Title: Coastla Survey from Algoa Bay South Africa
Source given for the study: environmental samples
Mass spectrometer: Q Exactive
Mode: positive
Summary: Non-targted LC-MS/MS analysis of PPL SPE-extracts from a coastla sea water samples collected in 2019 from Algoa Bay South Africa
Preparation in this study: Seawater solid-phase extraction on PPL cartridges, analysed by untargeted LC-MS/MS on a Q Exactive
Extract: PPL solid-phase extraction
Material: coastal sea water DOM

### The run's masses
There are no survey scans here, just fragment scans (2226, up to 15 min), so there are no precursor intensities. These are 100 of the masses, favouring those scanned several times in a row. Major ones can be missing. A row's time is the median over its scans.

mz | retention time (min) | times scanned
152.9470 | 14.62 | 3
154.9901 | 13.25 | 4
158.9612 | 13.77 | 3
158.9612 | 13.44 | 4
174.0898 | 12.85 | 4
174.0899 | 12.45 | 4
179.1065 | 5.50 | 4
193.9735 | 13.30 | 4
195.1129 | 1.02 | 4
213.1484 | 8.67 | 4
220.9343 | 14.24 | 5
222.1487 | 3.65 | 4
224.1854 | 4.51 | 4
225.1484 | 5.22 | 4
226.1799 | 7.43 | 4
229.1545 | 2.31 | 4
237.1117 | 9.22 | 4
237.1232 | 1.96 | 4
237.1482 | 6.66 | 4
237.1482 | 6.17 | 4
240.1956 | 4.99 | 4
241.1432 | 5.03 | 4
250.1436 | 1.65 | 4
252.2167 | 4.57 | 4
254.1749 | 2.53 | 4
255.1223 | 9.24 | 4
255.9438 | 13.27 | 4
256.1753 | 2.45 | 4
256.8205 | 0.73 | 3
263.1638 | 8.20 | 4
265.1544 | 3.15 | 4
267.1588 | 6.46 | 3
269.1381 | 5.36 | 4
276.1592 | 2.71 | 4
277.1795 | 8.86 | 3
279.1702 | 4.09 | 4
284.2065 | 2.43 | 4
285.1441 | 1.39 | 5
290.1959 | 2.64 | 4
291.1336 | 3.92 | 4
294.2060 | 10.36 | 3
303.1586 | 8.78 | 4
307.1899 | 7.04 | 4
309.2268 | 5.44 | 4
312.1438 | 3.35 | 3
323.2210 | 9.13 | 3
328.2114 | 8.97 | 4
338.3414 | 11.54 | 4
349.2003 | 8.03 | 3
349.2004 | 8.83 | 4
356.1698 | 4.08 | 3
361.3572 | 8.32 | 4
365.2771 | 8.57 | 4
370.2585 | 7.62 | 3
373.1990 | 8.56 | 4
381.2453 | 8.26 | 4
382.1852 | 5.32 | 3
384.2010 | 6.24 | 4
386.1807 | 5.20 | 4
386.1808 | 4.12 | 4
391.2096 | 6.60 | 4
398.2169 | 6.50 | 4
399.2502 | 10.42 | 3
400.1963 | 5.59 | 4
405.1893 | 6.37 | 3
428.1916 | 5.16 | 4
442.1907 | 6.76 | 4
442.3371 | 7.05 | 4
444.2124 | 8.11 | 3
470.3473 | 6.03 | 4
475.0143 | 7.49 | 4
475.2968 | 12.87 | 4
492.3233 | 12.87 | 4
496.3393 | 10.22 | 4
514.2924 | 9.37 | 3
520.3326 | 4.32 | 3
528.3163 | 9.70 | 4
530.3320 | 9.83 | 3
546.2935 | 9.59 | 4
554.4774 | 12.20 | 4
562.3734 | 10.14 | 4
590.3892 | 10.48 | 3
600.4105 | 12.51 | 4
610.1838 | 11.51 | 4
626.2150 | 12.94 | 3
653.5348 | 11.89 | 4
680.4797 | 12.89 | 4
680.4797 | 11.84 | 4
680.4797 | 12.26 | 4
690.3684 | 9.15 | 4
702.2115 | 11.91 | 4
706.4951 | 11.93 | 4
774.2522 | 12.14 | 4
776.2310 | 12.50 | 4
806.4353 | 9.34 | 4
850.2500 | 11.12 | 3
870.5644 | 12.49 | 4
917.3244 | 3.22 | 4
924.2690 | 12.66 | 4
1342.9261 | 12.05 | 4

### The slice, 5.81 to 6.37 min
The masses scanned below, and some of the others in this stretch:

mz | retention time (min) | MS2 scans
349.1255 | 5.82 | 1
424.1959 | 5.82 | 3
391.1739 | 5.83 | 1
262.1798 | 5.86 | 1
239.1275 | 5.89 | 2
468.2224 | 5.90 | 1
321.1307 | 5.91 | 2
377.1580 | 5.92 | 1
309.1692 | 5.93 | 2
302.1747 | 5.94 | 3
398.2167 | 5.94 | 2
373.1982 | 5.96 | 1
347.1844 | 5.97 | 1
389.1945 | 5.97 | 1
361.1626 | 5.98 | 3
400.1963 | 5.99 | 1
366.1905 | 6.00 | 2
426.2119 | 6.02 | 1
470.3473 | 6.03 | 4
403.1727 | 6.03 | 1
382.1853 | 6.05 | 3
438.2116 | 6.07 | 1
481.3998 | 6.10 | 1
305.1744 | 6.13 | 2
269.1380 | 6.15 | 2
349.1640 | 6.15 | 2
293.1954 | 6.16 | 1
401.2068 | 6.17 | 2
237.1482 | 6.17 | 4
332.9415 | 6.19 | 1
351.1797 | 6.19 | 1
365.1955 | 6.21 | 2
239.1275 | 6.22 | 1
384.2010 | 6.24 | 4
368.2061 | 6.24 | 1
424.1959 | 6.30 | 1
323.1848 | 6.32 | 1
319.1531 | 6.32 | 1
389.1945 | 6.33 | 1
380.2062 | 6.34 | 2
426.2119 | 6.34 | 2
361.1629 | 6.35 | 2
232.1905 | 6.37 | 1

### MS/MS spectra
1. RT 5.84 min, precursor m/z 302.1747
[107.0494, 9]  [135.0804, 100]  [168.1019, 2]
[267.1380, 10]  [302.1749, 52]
The ion is C18H24NO3+. Estimated probability 1.00.
Peak assignments:
  107.0494 C7H7O+
  135.0804 C9H11O+
  267.1380 C18H19O2+ loss of H2O + NH3
  302.1749 C18H24NO3+ precursor

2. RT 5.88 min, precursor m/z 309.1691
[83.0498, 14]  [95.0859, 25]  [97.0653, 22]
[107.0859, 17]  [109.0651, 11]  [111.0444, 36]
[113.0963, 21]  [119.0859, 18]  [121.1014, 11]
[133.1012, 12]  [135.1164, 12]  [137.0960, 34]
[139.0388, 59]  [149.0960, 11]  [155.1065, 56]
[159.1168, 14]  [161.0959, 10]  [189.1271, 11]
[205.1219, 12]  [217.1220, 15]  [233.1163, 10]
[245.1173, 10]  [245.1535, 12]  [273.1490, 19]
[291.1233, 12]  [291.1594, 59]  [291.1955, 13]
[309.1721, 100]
The ion is C17H25O5+. Estimated probability 0.99.
Peak assignments:
  83.0498 C5H7O+
  95.0859 C7H11+
  97.0653 C6H9O+
  107.0859 C8H11+
  109.0651 C7H9O+
  111.0444 C6H7O2+
  113.0963 C7H13O+
  119.0859 C9H11+
  121.1014 C9H13+
  133.1012 C10H13+
  135.1164 C10H15+
  137.0960 C9H13O+
  139.0388 C7H7O3+
  149.0960 C10H13O+
  155.1065 C9H15O2+
  159.1168 C12H15+
  161.0959 C11H13O+
  189.1271 C13H17O+
  205.1219 C13H17O2+
  217.1220 C14H17O2+ loss of C3H8O3
  245.1173 C15H17O3+
  245.1535 C16H21O2+ loss of CH2O2 + H2O
  273.1490 C17H21O3+ loss of 2 H2O
  291.1594 C17H23O4+ loss of H2O
  309.1721 C17H25O5+ precursor

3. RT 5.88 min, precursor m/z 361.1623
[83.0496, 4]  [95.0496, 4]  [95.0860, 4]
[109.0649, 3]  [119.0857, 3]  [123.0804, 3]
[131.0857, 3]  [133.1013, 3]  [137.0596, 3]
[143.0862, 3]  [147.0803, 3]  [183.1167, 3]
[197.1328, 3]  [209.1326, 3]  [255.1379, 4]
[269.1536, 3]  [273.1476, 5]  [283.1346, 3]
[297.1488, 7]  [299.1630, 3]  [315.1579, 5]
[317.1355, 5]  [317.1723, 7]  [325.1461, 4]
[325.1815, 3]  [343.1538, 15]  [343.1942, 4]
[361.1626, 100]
Ion formula probably C18H26NaO6+. Estimated probability 0.76.
Peak assignments:
  83.0496 C5H7O+
  95.0496 C6H7O+
  95.0860 C7H11+
  109.0649 C7H9O+
  119.0857 C9H11+
  123.0804 C8H11O+
  131.0857 C10H11+
  133.1013 C10H13+
  137.0596 C8H9O2+
  143.0862 C11H11+
  147.0803 C10H11O+
  183.1167 C14H15+
  197.1328 C15H17+
  209.1326 C16H17+
  255.1379 C17H19O2+
  269.1536 C18H21O2+
  273.1476 C15H22NaO3+ loss of C3H4O3
  299.1630 C17H24NaO3+ loss of CH2O3
  315.1579 C17H24NaO4+ loss of CH2O2
  317.1723 C17H26NaO4+ loss of CO2
  361.1626 C18H26NaO6+ precursor

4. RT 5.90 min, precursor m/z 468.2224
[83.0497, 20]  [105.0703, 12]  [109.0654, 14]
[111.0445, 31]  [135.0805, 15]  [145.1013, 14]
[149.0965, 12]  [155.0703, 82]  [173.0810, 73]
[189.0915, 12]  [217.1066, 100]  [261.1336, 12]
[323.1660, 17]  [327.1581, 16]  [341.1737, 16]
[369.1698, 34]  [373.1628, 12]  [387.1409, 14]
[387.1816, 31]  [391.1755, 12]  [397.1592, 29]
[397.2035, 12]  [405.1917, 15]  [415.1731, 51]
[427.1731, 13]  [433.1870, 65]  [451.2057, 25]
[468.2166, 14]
C23H34NO9+; most likely C23H30O9 as [M+NH4]+. No structure assigned. Estimated probability 0.90.
Peak assignments:
  83.0497 C5H7O+
  105.0703 C8H9+
  109.0654 C7H9O+
  111.0445 C6H7O2+
  135.0805 C9H11O+
  145.1013 C11H13+
  149.0965 C10H13O+
  155.0703 C8H11O3+
  173.0810 C8H13O4+
  189.0915 C12H13O2+
  217.1066 C10H17O5+
  261.1336 C12H21O6+
  323.1660 C21H23O3+
  369.1698 C22H25O5+
  387.1816 C22H27O6+
  391.1755 C21H27O7+ loss of C2H7NO2
  405.1917 C22H29O7+ loss of CH5NO2
  433.1870 C23H29O8+ loss of H2O + NH3

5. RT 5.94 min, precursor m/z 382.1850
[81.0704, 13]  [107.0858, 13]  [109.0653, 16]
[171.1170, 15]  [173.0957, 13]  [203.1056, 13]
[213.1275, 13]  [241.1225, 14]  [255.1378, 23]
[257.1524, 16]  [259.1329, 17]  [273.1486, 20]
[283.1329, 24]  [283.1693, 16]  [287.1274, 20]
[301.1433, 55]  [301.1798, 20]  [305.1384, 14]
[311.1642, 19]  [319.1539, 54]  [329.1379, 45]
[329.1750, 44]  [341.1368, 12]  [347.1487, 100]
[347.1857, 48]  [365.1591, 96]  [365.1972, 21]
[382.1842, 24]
The ion is C19H28NO7+. Estimated probability 0.99.
Peak assignments:
  81.0704 C6H9+
  107.0858 C8H11+
  109.0653 C7H9O+
  171.1170 C13H15+
  173.0957 C12H13O+
  213.1275 C15H17O+
  241.1225 C16H17O2+
  255.1378 C17H19O2+
  259.1329 C16H19O3+
  273.1486 C17H21O3+
  283.1329 C18H19O3+
  301.1433 C18H21O4+
  305.1384 C17H21O5+ loss of C2H7NO2
  319.1539 C18H23O5+ loss of CH5NO2
  347.1487 C19H23O6+ loss of H2O + NH3
  365.1591 C19H25O7+ loss of NH3
  382.1842 C19H28NO7+ precursor

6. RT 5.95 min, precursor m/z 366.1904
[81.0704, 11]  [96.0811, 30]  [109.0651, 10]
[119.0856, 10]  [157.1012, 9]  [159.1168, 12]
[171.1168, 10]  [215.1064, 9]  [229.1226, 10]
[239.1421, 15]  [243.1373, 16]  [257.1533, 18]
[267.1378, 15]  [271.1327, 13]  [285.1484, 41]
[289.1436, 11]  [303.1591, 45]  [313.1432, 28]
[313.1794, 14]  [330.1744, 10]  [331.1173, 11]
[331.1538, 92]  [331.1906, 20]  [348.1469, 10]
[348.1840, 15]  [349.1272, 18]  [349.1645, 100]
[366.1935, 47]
The ion is C19H28NO6+. Estimated probability 1.00.
Peak assignments:
  81.0704 C6H9+
  109.0651 C7H9O+
  119.0856 C9H11+
  157.1012 C12H13+
  159.1168 C12H15+
  171.1168 C13H15+
  215.1064 C14H15O2+
  229.1226 C15H17O2+
  257.1533 C17H21O2+
  267.1378 C18H19O2+
  271.1327 C17H19O3+
  285.1484 C18H21O3+
  289.1436 C17H21O4+ loss of C2H7NO2
  303.1591 C18H23O4+ loss of CH5NO2
  313.1432 C19H21O4+ loss of 2 H2O + NH3
  331.1538 C19H23O5+ loss of H2O + NH3
  349.1645 C19H25O6+ loss of NH3
  366.1935 C19H28NO6+ precursor

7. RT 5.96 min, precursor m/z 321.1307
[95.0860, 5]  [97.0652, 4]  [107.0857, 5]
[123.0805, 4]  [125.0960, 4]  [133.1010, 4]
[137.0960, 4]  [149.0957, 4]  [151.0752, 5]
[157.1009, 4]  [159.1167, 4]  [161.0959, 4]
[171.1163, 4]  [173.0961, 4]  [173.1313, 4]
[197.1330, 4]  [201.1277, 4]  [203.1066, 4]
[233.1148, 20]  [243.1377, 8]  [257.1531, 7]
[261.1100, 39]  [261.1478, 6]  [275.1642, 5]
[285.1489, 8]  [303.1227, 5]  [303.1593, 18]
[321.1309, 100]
C15H22NaO6+; most likely C15H22O6 as [M+Na]+. No structure assigned. Estimated probability 0.91.
Peak assignments:
  95.0860 C7H11+
  97.0652 C6H9O+
  107.0857 C8H11+
  123.0805 C8H11O+
  125.0960 C8H13O+
  133.1010 C10H13+
  137.0960 C9H13O+
  149.0957 C10H13O+
  151.0752 C9H11O2+
  157.1009 C12H13+
  159.1167 C12H15+
  161.0959 C11H13O+
  171.1163 C13H15+
  173.0961 C12H13O+
  201.1277 C14H17O+
  203.1066 C13H15O2+
  233.1148 C12H18NaO3+ loss of C3H4O3
  261.1100 C13H18NaO4+ loss of C2H4O2
  321.1309 C15H22NaO6+ precursor

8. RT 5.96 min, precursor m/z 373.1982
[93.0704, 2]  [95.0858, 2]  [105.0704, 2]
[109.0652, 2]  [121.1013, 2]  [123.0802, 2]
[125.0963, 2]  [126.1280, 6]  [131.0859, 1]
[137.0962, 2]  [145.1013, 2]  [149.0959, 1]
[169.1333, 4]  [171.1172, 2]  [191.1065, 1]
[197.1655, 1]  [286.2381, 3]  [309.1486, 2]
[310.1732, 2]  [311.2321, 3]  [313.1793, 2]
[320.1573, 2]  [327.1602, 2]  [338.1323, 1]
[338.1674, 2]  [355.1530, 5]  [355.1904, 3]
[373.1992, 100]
The ion is C20H30NaO5+. Estimated probability 0.91.
Peak assignments:
  93.0704 C7H9+
  95.0858 C7H11+
  105.0704 C8H9+
  109.0652 C7H9O+
  121.1013 C9H13+
  123.0802 C8H11O+
  125.0963 C8H13O+
  131.0859 C10H11+
  137.0962 C9H13O+
  145.1013 C11H13+
  149.0959 C10H13O+
  171.1172 C13H15+
  191.1065 C12H15O2+
  313.1793 C18H26NaO3+ loss of C2H4O2
  373.1992 C20H30NaO5+ precursor

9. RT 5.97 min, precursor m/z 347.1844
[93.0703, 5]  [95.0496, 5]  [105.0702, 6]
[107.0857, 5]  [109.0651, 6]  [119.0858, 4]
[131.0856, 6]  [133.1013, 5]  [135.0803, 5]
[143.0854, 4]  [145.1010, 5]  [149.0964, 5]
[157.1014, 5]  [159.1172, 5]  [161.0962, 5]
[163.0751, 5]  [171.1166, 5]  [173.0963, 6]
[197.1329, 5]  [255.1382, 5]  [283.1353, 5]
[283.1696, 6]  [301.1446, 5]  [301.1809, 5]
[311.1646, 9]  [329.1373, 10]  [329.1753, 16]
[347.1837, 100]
Mass differences fit H2O to 329.1753, 2 H2O to 311.1646, C2H6O to 301.1446, CH2O2 + H2O to 283.1696. By mass alone: 159.1172 C12H15+, 157.1014 C12H13+, 149.0964 C10H13O+, 145.1010 C11H13+, 143.0854 C11H11+, 135.0803 C9H11O+, 133.1013 C10H13+, 131.0856 C10H11+, 119.0858 C9H11+, 109.0651 C7H9O+, 107.0857 C8H11+, 105.0702 C8H9+, 95.0496 C6H7O+, 93.0703 C7H9+. No confident formula. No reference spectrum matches.

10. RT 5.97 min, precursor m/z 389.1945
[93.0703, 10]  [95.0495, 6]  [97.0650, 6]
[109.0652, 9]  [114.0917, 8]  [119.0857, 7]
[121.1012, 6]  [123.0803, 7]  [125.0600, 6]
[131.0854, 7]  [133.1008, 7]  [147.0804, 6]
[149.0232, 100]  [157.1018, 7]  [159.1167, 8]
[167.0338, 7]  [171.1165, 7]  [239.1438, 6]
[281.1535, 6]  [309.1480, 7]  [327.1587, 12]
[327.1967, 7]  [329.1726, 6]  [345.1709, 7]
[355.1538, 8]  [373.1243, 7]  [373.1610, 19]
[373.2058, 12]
C22H29O6+; most likely C22H28O6 as [M+H]+. No structure assigned. Estimated probability 0.80.
Peak assignments:
  93.0703 C7H9+
  95.0495 C6H7O+
  97.0650 C6H9O+
  109.0652 C7H9O+
  119.0857 C9H11+
  121.1012 C9H13+
  123.0803 C8H11O+
  125.0600 C7H9O2+
  131.0854 C10H11+
  133.1008 C10H13+
  147.0804 C10H11O+
  149.0232 C8H5O3+
  157.1018 C12H13+
  159.1167 C12H15+
  167.0338 C8H7O4+
  171.1165 C13H15+
  239.1438 C17H19O+
  281.1535 C19H21O2+
  327.1967 C21H27O3+ loss of CH2O3
  345.1709 C20H25O5+ loss of C2H4O
  355.1538 C21H23O5+

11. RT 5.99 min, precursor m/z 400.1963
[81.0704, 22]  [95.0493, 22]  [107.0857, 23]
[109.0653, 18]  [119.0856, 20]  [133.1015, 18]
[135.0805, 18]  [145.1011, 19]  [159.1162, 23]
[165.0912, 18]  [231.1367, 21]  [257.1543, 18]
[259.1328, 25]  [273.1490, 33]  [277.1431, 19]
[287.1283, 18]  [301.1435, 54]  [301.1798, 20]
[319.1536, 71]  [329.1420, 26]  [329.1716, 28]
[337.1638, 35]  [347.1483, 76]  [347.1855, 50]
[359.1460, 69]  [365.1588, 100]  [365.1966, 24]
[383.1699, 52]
C19H30NO8+; most likely C19H26O8 as [M+NH4]+. No structure assigned.

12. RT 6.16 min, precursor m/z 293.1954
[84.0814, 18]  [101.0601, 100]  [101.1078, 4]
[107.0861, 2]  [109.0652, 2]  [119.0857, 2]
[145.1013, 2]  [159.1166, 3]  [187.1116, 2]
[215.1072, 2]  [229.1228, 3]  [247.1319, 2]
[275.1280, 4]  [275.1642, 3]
By mass alone: 101.0601 C5H9O2+, 84.0814 C5H10N+. No confident formula. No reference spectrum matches.

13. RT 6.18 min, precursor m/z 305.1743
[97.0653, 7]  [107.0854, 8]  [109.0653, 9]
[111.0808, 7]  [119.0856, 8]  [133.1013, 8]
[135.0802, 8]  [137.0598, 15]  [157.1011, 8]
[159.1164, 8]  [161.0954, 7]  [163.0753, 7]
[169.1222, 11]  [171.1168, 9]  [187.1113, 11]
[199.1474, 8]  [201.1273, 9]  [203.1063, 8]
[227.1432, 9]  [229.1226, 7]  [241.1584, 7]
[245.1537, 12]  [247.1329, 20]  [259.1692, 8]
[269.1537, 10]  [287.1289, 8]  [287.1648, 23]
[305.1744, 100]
The ion is C18H25O4+. Estimated probability 1.00.
Peak assignments:
  97.0653 C6H9O+
  107.0854 C8H11+
  109.0653 C7H9O+
  111.0808 C7H11O+
  119.0856 C9H11+
  133.1013 C10H13+
  135.0802 C9H11O+
  137.0598 C8H9O2+
  157.1011 C12H13+
  159.1164 C12H15+
  163.0753 C10H11O2+
  169.1222 C10H17O2+
  171.1168 C13H15+
  187.1113 C13H15O+
  201.1273 C14H17O+
  203.1063 C13H15O2+
  227.1432 C16H19O+ loss of C2H6O3
  229.1226 C15H17O2+ loss of C3H8O2
  241.1584 C17H21O+ loss of CH2O2 + H2O
  245.1537 C16H21O2+ loss of C2H4O2
  247.1329 C15H19O3+ loss of C3H6O
  259.1692 C17H23O2+ loss of CH2O2
  269.1537 C18H21O2+ loss of 2 H2O
  287.1648 C18H23O3+ loss of H2O
  305.1744 C18H25O4+ precursor

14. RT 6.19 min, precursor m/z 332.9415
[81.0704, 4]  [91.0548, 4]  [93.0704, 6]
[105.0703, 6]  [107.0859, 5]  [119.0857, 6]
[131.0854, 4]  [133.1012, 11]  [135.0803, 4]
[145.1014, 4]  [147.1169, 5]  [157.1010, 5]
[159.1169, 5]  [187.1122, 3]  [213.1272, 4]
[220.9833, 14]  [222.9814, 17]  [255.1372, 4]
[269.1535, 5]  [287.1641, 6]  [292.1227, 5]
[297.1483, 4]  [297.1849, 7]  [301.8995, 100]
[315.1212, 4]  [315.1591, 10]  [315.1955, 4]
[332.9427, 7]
Mass differences fit CH5N to 301.8995. By mass alone: 119.0857 C9H11+, 105.0703 C8H9+, 93.0704 C7H9+. No confident formula. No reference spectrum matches.

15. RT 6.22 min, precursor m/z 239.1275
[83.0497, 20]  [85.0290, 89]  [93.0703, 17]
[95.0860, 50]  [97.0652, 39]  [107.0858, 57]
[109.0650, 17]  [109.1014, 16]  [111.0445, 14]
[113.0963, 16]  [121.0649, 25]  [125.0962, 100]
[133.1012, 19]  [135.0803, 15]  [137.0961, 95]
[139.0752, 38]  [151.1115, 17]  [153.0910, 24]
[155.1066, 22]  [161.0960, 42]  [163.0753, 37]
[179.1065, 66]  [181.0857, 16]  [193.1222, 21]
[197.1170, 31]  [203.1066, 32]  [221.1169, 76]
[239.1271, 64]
C13H19O4+; most likely C13H18O4 as [M+H]+. No structure assigned. Estimated probability 0.96.
Peak assignments:
  83.0497 C5H7O+
  85.0290 C4H5O2+
  93.0703 C7H9+
  95.0860 C7H11+
  97.0652 C6H9O+
  107.0858 C8H11+
  109.0650 C7H9O+
  109.1014 C8H13+
  111.0445 C6H7O2+
  113.0963 C7H13O+
  121.0649 C8H9O+
  125.0962 C8H13O+
  133.1012 C10H13+
  135.0803 C9H11O+
  137.0961 C9H13O+
  139.0752 C8H11O2+
  151.1115 C10H15O+ loss of C3H4O3
  153.0910 C9H13O2+ loss of C4H6O2
  155.1066 C9H15O2+ loss of C4H4O2
  161.0960 C11H13O+ loss of C2H6O3
  163.0753 C10H11O2+ loss of C3H8O2
  179.1065 C11H15O2+ loss of C2H4O2
  181.0857 C10H13O3+ loss of C3H6O
  193.1222 C12H17O2+ loss of CH2O2
  197.1170 C11H17O3+ loss of C2H2O
  203.1066 C13H15O2+ loss of 2 H2O
  221.1169 C13H17O3+ loss of H2O
  239.1271 C13H19O4+ precursor

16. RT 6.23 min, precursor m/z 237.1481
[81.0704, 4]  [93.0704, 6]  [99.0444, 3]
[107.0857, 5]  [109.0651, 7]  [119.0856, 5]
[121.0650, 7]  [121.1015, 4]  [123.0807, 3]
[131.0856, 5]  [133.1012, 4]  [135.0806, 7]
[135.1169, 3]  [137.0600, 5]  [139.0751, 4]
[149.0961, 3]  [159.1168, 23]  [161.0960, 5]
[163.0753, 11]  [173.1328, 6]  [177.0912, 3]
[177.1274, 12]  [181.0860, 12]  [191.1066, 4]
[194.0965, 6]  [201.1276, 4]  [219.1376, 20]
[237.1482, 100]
C14H21O3+; most likely C14H20O3 as [M+H]+. No structure assigned. Estimated probability 0.90.
Peak assignments:
  81.0704 C6H9+
  93.0704 C7H9+
  99.0444 C5H7O2+
  107.0857 C8H11+
  109.0651 C7H9O+
  119.0856 C9H11+
  121.0650 C8H9O+
  121.1015 C9H13+
  123.0807 C8H11O+
  131.0856 C10H11+
  133.1012 C10H13+
  135.0806 C9H11O+
  135.1169 C10H15+
  137.0600 C8H9O2+
  139.0751 C8H11O2+ loss of C6H10O
  149.0961 C10H13O+ loss of C4H8O2
  159.1168 C12H15+ loss of C2H6O3
  161.0960 C11H13O+ loss of C3H8O2
  163.0753 C10H11O2+ loss of C4H10O
  173.1328 C13H17+ loss of CH2O2 + H2O
  177.0912 C11H13O2+ loss of C3H8O
  177.1274 C12H17O+ loss of C2H4O2
  181.0860 C10H13O3+ loss of C4H8
  191.1066 C12H15O2+ loss of C2H6O
  201.1276 C14H17O+ loss of 2 H2O
  219.1376 C14H19O2+ loss of H2O
  237.1482 C14H21O3+ precursor

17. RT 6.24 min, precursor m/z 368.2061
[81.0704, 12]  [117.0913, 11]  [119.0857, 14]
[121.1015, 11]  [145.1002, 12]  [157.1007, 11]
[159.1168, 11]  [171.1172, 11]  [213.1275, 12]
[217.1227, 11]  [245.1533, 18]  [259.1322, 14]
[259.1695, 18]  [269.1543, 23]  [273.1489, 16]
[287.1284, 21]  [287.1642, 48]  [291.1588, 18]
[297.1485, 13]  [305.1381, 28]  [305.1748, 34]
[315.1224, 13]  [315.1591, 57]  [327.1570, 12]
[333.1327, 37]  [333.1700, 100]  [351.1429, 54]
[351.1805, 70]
C19H30NO6+; most likely C19H26O6 as [M+NH4]+. No structure assigned. Estimated probability 0.98.
Peak assignments:
  81.0704 C6H9+
  117.0913 C6H13O2+
  119.0857 C9H11+
  121.1015 C9H13+
  157.1007 C12H13+
  159.1168 C12H15+
  171.1172 C13H15+
  217.1227 C14H17O2+
  245.1533 C16H21O2+
  259.1695 C17H23O2+
  269.1543 C18H21O2+
  273.1489 C17H21O3+
  287.1284 C17H19O4+
  287.1642 C18H23O3+
  291.1588 C17H23O4+ loss of C2H7NO2
  297.1485 C19H21O3+
  305.1381 C17H21O5+
  305.1748 C18H25O4+ loss of CH5NO2
  315.1591 C19H23O4+ loss of 2 H2O + NH3
  333.1700 C19H25O5+ loss of H2O + NH3
  351.1805 C19H27O6+ loss of NH3

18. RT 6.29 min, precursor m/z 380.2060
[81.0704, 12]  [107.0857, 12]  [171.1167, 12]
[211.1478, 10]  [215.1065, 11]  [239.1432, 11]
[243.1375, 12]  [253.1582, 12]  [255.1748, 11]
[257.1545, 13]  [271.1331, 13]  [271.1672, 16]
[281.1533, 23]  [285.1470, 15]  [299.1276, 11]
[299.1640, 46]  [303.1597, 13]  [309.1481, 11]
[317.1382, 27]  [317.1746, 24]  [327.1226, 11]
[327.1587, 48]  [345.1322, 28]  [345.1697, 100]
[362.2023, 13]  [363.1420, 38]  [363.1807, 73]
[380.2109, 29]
C20H30NO6+; most likely C20H26O6 as [M+NH4]+. No structure assigned. Estimated probability 0.95.
Peak assignments:
  81.0704 C6H9+
  107.0857 C8H11+
  171.1167 C13H15+
  211.1478 C16H19+
  215.1065 C14H15O2+
  239.1432 C17H19O+
  255.1748 C18H23O+
  257.1545 C17H21O2+
  271.1331 C17H19O3+
  299.1276 C18H19O4+
  299.1640 C19H23O3+
  303.1597 C18H23O4+ loss of C2H7NO2
  317.1382 C18H21O5+
  317.1746 C19H25O4+ loss of CH5NO2
  345.1697 C20H25O5+ loss of H2O + NH3
  363.1807 C20H27O6+ loss of NH3
  380.2109 C20H30NO6+ precursor

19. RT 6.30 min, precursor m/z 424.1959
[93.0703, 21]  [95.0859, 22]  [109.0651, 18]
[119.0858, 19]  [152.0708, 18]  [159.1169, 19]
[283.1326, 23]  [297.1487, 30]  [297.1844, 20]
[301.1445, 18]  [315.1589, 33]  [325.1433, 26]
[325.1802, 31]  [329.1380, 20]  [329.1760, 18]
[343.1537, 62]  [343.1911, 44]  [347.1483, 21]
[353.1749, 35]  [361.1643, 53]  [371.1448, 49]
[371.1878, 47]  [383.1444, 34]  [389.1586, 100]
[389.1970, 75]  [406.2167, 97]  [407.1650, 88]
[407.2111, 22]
C21H30NO8+; most likely C21H26O8 as [M+NH4]+. No structure assigned.

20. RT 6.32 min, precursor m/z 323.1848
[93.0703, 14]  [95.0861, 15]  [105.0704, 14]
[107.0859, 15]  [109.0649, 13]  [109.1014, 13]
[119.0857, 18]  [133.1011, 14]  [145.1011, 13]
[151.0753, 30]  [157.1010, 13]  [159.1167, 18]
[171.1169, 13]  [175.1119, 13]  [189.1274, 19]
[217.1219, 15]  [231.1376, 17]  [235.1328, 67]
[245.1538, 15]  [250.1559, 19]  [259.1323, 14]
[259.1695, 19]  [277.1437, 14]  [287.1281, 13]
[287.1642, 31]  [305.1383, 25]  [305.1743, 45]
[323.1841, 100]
Mass differences fit H2O to 305.1743, 2 H2O to 287.1642, C2H6O to 277.1437, CH2O2 + H2O to 259.1695. By mass alone: 171.1169 C13H15+, 159.1167 C12H15+, 157.1010 C12H13+, 145.1011 C11H13+, 133.1011 C10H13+, 119.0857 C9H11+, 109.1014 C8H13+, 109.0649 C7H9O+, 107.0859 C8H11+, 105.0704 C8H9+, 95.0861 C7H11+, 93.0703 C7H9+. No confident formula. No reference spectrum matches.

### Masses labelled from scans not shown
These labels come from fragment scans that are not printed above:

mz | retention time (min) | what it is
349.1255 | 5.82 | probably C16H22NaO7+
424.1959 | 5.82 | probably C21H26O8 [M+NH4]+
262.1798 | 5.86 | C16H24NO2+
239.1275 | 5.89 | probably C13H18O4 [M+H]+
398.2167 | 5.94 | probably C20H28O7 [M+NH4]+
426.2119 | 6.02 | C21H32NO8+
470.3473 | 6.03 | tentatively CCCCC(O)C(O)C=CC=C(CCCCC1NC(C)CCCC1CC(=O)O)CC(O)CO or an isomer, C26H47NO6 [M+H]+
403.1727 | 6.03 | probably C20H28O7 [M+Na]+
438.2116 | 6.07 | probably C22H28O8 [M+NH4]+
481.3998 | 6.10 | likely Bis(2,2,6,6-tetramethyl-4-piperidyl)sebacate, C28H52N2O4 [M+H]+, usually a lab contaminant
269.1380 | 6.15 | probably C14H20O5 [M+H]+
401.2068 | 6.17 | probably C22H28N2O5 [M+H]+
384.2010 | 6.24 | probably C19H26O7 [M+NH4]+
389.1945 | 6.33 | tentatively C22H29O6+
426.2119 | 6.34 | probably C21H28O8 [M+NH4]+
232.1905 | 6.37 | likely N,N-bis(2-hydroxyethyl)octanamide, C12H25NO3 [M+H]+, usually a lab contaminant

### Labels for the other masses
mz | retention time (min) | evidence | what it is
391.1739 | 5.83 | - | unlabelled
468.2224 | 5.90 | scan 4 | probably C23H30O9 [M+NH4]+
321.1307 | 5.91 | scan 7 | probably C15H22O6 [M+Na]+
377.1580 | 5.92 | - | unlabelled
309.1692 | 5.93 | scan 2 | C17H25O5+
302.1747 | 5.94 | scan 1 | C18H24NO3+
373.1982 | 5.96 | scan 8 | C20H30NaO5+
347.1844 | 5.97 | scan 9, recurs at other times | unlabelled (perhaps background, or a peak's tail)
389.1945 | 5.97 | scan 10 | probably C22H28O6 [M+H]+
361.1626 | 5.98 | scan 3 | tentatively C18H26NaO6+
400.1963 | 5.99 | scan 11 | probably C19H26O8 [M+NH4]+
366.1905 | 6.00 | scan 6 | C19H28NO6+
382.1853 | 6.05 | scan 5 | C19H28NO7+
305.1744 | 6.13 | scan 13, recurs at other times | C18H25O4+ (perhaps background, or a peak's tail)
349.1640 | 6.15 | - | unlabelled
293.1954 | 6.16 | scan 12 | unlabelled
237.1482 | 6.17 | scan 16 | probably C14H20O3 [M+H]+
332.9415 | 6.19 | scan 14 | unlabelled
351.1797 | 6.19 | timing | probably [M+H]+ of the molecule that gives 368.2061 (C19H26O6)
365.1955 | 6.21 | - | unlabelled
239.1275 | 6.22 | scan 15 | probably C13H18O4 [M+H]+
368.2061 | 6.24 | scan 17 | probably C19H26O6 [M+NH4]+
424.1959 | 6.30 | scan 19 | probably C21H26O8 [M+NH4]+
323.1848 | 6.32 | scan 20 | unlabelled
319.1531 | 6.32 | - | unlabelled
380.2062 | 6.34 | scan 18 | probably C20H26O6 [M+NH4]+
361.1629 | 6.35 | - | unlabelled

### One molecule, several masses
- At 6.24 min, 2 masses probably come from one molecule, C19H26O6: 368.2061 [M+NH4]+ and 351.1797 [M+H]+.